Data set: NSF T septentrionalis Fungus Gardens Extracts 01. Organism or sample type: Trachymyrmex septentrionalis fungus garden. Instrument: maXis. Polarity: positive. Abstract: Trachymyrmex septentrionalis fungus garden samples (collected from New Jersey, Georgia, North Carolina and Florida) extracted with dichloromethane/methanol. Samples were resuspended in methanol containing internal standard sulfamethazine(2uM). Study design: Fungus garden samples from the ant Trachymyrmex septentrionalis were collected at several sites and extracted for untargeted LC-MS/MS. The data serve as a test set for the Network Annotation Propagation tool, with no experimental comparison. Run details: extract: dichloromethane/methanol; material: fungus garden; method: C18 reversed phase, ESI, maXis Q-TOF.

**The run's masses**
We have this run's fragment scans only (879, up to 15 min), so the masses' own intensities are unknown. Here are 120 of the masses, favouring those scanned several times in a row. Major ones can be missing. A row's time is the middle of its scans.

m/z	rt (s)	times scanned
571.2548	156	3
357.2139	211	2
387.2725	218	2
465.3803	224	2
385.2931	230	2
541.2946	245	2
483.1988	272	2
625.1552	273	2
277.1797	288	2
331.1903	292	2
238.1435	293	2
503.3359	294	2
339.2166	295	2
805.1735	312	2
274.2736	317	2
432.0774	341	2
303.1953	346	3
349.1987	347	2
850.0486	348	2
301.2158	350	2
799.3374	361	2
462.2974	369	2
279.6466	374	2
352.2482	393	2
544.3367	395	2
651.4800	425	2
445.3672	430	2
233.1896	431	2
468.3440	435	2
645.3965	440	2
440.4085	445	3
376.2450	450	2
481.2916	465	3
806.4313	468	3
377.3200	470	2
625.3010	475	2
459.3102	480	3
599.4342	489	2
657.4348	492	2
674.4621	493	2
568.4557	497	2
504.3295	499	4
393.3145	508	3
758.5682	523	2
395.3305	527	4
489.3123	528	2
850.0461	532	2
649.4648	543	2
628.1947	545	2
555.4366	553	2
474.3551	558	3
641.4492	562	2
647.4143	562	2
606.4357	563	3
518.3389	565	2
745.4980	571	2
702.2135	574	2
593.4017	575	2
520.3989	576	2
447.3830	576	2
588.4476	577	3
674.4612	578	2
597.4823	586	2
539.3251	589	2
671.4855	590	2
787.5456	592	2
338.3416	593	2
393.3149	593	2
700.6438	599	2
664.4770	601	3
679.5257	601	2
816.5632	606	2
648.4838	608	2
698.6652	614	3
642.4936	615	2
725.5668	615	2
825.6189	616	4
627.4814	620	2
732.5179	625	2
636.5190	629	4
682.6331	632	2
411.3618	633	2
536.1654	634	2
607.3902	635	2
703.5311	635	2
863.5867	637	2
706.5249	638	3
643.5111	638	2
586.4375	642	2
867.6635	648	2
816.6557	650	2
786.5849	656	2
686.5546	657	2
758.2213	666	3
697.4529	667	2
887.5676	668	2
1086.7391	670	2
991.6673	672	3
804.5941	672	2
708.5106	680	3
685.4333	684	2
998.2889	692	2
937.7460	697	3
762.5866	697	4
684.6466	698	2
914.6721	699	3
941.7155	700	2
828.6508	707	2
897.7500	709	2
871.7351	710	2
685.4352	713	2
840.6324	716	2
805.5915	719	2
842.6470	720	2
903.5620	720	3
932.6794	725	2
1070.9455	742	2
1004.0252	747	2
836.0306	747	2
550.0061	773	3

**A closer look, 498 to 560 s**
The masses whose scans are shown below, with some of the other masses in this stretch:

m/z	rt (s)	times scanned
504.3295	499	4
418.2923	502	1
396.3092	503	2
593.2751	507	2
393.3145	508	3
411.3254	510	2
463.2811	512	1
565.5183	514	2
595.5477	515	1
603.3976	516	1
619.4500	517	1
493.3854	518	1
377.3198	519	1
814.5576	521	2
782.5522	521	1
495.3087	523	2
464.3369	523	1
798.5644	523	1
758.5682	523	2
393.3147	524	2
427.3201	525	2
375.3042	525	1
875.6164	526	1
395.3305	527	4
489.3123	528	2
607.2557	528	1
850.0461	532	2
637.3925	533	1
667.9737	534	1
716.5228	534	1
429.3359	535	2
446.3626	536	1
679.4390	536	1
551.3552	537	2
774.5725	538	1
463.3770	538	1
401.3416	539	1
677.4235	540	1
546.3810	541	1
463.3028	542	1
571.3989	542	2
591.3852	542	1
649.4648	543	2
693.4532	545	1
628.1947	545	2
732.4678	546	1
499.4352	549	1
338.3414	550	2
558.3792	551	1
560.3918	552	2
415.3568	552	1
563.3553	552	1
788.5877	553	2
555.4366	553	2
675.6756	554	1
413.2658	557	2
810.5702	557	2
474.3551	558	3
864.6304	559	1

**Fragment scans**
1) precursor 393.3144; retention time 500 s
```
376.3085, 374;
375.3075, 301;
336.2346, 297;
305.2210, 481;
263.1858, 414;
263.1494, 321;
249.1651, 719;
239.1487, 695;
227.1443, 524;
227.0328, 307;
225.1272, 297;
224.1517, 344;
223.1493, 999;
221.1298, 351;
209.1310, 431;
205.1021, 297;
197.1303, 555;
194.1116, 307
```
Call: Ion formula probably C28H41O+. A better scan would help confirm this. Some main peaks are unassigned, so the spectrum may be mixed.

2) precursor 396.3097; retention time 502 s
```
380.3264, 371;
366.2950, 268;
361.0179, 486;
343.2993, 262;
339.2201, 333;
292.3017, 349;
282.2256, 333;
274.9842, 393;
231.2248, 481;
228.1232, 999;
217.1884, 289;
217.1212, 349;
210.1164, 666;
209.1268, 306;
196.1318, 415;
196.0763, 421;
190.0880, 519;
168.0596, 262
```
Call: Ion formula probably C23H42NO4+.

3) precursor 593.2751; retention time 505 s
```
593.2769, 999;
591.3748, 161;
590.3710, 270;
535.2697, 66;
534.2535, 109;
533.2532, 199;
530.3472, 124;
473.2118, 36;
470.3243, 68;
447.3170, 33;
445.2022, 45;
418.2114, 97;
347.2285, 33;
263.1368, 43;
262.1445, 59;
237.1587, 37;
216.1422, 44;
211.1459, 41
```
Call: Ion formula probably C35H37N4O5+. A better scan would help confirm this.

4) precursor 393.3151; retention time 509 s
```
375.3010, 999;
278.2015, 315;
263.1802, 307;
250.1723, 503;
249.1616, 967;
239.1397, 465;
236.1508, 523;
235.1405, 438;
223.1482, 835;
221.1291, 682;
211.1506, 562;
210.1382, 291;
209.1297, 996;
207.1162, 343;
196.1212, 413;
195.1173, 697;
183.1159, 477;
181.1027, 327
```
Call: Ion formula probably C28H41O+. Some main peaks are unassigned, so the spectrum may be mixed.

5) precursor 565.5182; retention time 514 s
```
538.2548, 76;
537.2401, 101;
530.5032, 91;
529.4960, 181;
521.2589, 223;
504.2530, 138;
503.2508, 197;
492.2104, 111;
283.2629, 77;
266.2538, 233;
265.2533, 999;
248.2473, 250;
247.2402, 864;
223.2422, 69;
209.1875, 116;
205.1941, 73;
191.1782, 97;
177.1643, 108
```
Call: Ion formula C36H69O4+; adduct and structure open. A better scan would help confirm this.

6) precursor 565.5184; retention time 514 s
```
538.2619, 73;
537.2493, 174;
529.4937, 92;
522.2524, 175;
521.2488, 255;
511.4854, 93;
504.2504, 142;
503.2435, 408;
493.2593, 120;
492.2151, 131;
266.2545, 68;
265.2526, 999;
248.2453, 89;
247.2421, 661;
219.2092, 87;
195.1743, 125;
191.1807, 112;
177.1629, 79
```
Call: Ion formula probably C36H69O4+. A better scan would help confirm this. Estimated probability 0.80.
Fragment ions: 177.1629 C13H21+; 195.1743 C13H23O+; 247.2421 C18H31+; 265.2526 C18H33O+; 511.4854 C36H63O+ (loss of 3 H2O)

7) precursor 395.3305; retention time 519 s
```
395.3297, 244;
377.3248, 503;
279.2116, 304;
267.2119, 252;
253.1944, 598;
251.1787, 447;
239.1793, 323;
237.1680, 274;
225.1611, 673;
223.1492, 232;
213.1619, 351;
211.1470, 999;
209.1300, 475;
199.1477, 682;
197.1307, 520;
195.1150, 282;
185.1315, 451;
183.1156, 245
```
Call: Ion formula probably C28H43O+. A better scan would help confirm this.

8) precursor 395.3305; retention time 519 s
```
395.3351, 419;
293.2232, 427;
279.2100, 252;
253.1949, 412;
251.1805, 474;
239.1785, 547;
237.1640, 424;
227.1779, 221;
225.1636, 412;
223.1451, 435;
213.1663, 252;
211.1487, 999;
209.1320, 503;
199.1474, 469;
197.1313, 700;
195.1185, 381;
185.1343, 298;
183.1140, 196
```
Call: Ion formula probably C28H43O+. Estimated probability 0.81.
Fragment ions: 197.1313 C15H17+ (loss of C13H26O); 199.1474 C15H19+ (loss of C13H24O); 209.1320 C16H17+ (loss of C12H26O); 211.1487 C16H19+ (loss of C12H24O); 225.1636 C17H21+ (loss of C11H22O); 237.1640 C18H21+ (loss of C10H22O); 239.1785 C18H23+ (loss of C10H20O); 253.1949 C19H25+ (loss of C9H18O); 279.2100 C21H27+ (loss of C7H16O); 395.3351 C28H43O+ precursor

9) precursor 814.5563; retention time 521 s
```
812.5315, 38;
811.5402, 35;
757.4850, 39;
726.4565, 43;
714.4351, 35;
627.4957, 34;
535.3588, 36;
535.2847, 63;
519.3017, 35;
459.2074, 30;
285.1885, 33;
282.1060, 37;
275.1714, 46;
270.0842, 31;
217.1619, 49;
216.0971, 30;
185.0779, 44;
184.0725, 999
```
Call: Ion formula probably C44H81NO10P+. Estimated probability 0.60. Likely class: Glycerophospholipids.
Fragment ions: 184.0725 C5H15NO4P+

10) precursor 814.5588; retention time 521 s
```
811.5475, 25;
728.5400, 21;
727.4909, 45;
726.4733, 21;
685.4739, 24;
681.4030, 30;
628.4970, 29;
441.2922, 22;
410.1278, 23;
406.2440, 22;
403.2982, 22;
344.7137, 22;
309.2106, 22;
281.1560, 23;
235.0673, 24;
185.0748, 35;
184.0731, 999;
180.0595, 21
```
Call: Probably PC 36:4;O2, C44H80NO10P, as [M+H]+. Estimated probability 0.80.
Fragment ions: 184.0731 C5H15NO4P+; 727.4909 C40H72O9P+ (loss of C4H9NO)

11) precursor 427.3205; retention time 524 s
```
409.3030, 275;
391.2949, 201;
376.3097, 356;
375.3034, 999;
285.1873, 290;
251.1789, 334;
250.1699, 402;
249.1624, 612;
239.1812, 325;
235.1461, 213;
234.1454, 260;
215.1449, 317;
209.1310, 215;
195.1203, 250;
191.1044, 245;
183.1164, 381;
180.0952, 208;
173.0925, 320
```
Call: Ion formula probably C28H43O3+. Some main peaks are unassigned, so the spectrum may be mixed.

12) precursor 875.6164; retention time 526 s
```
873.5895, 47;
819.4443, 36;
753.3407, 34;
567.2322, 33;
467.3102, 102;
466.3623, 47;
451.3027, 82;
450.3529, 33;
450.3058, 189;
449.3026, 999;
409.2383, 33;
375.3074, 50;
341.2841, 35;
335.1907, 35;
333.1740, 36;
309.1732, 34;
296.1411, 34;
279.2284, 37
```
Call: Ion formula probably C56H84NaO6+. A better scan would help confirm this. Estimated probability 0.81.
Fragment ions: 451.3027 C24H44NaO6+

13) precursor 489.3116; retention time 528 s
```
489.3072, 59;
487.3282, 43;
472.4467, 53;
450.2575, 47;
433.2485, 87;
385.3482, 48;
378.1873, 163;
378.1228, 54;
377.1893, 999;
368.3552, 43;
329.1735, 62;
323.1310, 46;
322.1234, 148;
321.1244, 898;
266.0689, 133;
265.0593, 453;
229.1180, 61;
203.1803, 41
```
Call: Ion formula probably C29H46O4P+. A better scan would help confirm this.

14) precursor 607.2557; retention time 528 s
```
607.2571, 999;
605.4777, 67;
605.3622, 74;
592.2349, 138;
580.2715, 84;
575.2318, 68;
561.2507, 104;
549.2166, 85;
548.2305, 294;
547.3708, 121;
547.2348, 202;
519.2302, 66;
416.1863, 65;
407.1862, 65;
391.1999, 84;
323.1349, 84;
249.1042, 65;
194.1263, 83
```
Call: Ion formula probably C35H35N4O6+. A better scan would help confirm this.

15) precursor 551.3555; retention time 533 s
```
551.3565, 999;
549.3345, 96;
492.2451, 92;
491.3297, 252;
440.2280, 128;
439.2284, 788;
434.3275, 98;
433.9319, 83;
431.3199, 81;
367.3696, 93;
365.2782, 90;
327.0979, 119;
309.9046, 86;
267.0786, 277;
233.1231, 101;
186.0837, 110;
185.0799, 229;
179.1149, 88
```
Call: Ion formula probably C29H52NaO8+. A better scan would help confirm this.

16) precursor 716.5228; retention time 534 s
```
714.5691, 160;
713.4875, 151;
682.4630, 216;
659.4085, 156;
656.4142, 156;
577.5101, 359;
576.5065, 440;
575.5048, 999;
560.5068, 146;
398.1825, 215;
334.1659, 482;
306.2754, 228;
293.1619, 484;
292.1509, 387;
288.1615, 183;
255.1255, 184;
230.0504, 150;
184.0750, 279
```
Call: Ion formula probably C39H75NO8P+. Estimated probability 0.88. Likely class: Glycerophospholipids.
Fragment ions: 184.0750 C12H10NO+; 255.1255 C16H17NO2+•; 293.1619 C16H23NO4+•; 334.1659 C18H24NO5+; 575.5048 C37H67O4+ (loss of C2H8NO4P)

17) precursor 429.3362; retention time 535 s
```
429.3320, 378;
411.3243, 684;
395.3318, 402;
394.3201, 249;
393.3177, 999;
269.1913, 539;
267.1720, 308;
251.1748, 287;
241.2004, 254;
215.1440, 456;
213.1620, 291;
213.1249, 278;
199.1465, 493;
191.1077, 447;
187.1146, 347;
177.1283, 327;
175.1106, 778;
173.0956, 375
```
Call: Ion formula C28H45O3+; adduct and structure open.

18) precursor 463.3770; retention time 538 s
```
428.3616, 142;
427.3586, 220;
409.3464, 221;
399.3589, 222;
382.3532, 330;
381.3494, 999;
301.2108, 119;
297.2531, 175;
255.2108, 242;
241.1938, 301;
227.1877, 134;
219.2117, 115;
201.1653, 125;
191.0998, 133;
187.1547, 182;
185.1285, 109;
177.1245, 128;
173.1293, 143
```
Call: Ion formula C29H51O4+; adduct and structure open.

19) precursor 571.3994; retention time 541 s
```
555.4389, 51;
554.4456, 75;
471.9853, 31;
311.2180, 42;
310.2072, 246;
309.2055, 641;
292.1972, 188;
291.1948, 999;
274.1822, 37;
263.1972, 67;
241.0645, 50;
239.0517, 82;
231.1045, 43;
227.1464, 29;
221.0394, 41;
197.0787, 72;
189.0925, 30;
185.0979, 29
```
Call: Ion formula probably C35H55O6+. A better scan would help confirm this. Estimated probability 0.86.
Fragment ions: 291.1948 C18H27O3+; 309.2055 C18H29O4+
Structure candidates for C35H54O6 [M+H]+, most likely first: 0.12 CCCCCCCCCCCc1cc(O)cc(O)c1C(=O)OC(CCC)CCCCCCCc1cc(O)cc(O)c1; 0.88 other

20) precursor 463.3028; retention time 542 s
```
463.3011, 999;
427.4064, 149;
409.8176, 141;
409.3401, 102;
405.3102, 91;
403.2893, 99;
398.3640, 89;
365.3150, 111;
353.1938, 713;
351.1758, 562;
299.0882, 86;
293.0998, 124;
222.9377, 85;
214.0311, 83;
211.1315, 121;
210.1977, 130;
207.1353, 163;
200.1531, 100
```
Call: Ion formula probably C25H44NaO6+. Estimated probability 0.54.
Fragment ions: 207.1353 C11H20NaO2+; 293.0998 C13H18NaO6+ (loss of C12H26); 351.1758 C17H28NaO6+ (loss of C8H16); 463.3011 C25H44NaO6+ precursor

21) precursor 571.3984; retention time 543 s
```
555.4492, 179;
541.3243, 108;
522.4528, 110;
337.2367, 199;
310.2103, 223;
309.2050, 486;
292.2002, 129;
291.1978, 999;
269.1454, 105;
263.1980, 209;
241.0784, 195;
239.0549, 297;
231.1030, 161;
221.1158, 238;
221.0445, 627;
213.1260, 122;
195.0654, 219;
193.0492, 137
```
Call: Ion formula probably C35H55O6+. A better scan would help confirm this.

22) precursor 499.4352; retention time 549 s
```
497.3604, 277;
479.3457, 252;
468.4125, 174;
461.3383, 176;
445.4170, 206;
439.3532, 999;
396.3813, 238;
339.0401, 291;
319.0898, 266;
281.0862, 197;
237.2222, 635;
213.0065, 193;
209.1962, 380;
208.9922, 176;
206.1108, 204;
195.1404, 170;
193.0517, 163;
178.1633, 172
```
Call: Ion formula probably C30H59O5+. A better scan would help confirm this. Some main peaks are unassigned, so the spectrum may be mixed.

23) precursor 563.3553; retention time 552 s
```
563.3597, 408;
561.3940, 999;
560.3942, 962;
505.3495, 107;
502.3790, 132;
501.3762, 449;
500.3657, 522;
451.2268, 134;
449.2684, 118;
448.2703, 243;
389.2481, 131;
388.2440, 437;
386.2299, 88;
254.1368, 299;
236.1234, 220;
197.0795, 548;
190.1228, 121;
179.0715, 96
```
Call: Ion formula probably C30H52NaO8+. A better scan would help confirm this. Some main peaks are unassigned, so the spectrum may be mixed.

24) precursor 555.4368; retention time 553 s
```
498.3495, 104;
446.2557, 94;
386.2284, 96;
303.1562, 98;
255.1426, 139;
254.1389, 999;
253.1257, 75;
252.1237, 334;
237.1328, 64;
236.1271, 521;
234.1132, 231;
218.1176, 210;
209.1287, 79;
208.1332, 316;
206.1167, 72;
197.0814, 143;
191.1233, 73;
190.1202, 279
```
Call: Ion C31H59N2O6+, likely [M+NH4]+ of C31H55NO6; structure open. Another ion of the same compound would help confirm this. Estimated probability 0.78.
Fragment ions: 197.0814 C10H13O4+; 206.1167 C12H16NO2+; 208.1332 C12H18NO2+; 209.1287 C11H17N2O2+; 218.1176 C13H16NO2+; 234.1132 C13H16NO3+; 236.1271 C13H18NO3+; 252.1237 C13H18NO4+; 254.1389 C13H20NO4+; 303.1562 C13H23N2O6+

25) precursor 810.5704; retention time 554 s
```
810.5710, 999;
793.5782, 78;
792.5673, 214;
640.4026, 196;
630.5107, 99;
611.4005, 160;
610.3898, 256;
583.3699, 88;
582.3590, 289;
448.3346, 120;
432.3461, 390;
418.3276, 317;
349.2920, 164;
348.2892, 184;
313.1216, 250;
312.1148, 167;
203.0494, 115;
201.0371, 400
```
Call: Ion formula probably C43H81NNaO11+. Estimated probability 0.66.
Fragment ions: 201.0371 C6H10NaO6+; 313.1216 C22H17O2+; 348.2892 C22H38NO2+; 418.3276 C24H45NNaO3+; 582.3590 C29H53NNaO9+; 610.3898 C31H57NNaO9+; 640.4026 C32H59NNaO10+ (loss of C11H22O); 810.5710 C43H81NNaO11+ precursor

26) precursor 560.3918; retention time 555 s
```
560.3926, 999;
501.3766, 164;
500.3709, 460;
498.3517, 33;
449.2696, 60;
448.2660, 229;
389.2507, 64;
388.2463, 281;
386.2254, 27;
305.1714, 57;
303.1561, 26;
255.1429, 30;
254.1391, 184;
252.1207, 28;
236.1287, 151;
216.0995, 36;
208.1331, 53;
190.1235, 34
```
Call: Comes out with scan 24, and the two masses fit one molecule, C31H55NO6, as [M+NH4]+ there and [M+Na]+ here. That would make the ion C31H55NNaO6+.
Fragment ions: 208.1331 C12H18NO2+; 216.0995 C11H15NNaO2+; 236.1287 C13H18NO3+; 252.1207 C11H19NNaO4+; 254.1391 C13H20NO4+; 303.1561 C16H24NaO4+; 305.1714 C16H26NaO4+; 388.2463 C21H35NNaO4+ (loss of C10H20O2); 448.2660 C23H39NNaO6+ (loss of C8H16); 500.3709 C29H51NNaO4+ (loss of C2H4O2); 560.3926 C31H55NNaO6+ precursor

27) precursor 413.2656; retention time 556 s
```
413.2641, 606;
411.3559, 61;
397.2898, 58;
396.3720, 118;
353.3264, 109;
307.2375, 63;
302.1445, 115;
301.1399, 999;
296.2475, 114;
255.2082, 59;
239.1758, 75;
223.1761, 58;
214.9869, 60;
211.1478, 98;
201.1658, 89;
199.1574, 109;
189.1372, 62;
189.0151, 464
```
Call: [M+Na]+ of C24H38O4; a weak lead is Dioctyl Phthalate, CCCCCCCCOC(=O)c1ccccc1C(=O)OCCCCCCCC or something close to it. Estimated probability 0.56. Likely class: Benzene and substituted derivatives.
Fragment ions: 189.0151 C8H6NaO4+; 211.1478 C16H19+; 301.1399 C16H22NaO4+ (loss of C8H16); 413.2641 C24H38NaO4+ precursor

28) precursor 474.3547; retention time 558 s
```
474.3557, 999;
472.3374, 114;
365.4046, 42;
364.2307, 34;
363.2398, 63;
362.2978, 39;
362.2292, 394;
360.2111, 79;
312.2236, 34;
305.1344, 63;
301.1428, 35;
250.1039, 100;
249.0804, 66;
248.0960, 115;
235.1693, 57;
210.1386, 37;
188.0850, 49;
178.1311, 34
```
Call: Ion formula probably C29H48NO4+. A better scan would help confirm this.

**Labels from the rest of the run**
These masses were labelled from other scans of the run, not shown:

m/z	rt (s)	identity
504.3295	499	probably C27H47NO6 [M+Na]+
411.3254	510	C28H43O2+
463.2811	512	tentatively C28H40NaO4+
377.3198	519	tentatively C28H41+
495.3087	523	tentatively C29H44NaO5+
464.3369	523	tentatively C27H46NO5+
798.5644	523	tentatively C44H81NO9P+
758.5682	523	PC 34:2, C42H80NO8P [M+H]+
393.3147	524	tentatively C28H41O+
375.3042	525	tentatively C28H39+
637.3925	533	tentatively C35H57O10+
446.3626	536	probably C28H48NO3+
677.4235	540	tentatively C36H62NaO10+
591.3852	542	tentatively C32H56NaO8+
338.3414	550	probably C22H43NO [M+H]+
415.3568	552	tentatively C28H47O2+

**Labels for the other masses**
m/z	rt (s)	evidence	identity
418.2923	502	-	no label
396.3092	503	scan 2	tentatively C23H42NO4+
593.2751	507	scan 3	tentatively C35H37N4O5+
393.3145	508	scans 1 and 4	tentatively C28H41O+ (the spectrum may be mixed)
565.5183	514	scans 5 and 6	probably C36H69O4+
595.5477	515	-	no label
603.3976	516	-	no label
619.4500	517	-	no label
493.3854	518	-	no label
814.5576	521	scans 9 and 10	likely PC 36:4;O2, C44H80NO10P [M+H]+
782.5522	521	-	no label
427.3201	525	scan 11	tentatively C28H43O3+ (the spectrum may be mixed)
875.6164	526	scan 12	tentatively C56H84NaO6+
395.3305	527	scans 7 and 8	tentatively C28H43O+
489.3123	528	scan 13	tentatively C29H46O4P+
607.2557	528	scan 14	tentatively C35H35N4O6+
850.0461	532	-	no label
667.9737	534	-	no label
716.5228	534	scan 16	tentatively C39H75NO8P+
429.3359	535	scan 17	probably C28H45O3+
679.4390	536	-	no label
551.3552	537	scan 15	tentatively C29H52NaO8+
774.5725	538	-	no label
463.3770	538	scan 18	probably C29H51O4+
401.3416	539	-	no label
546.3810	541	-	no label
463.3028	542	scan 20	tentatively C25H44NaO6+
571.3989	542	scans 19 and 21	tentatively C35H55O6+
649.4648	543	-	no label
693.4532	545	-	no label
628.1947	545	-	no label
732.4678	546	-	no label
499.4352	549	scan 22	tentatively C30H59O5+ (the spectrum may be mixed)
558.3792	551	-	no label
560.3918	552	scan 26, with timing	probably [M+Na]+ of the molecule that gives 555.4366 (C31H55NO6)
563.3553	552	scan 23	tentatively C30H52NaO8+ (the spectrum may be mixed)
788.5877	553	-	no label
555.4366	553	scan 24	probably C31H55NO6 [M+NH4]+
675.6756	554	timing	probably [2M+H]+ of the molecule that gives 338.3414 (C22H43NO)
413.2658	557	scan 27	tentatively Dioctyl Phthalate or an isomer, C24H38O4 [M+Na]+, usually a lab contaminant
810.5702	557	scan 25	tentatively C43H81NNaO11+
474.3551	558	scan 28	tentatively C29H48NO4+
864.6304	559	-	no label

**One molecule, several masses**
- At 550 s, 2 masses probably come from one molecule, C22H43NO: 338.3414 [M+H]+ and 675.6756 [2M+H]+.
- At 553 s, 2 masses probably come from one molecule, C31H55NO6: 555.4366 [M+NH4]+ and 560.3918 [M+Na]+.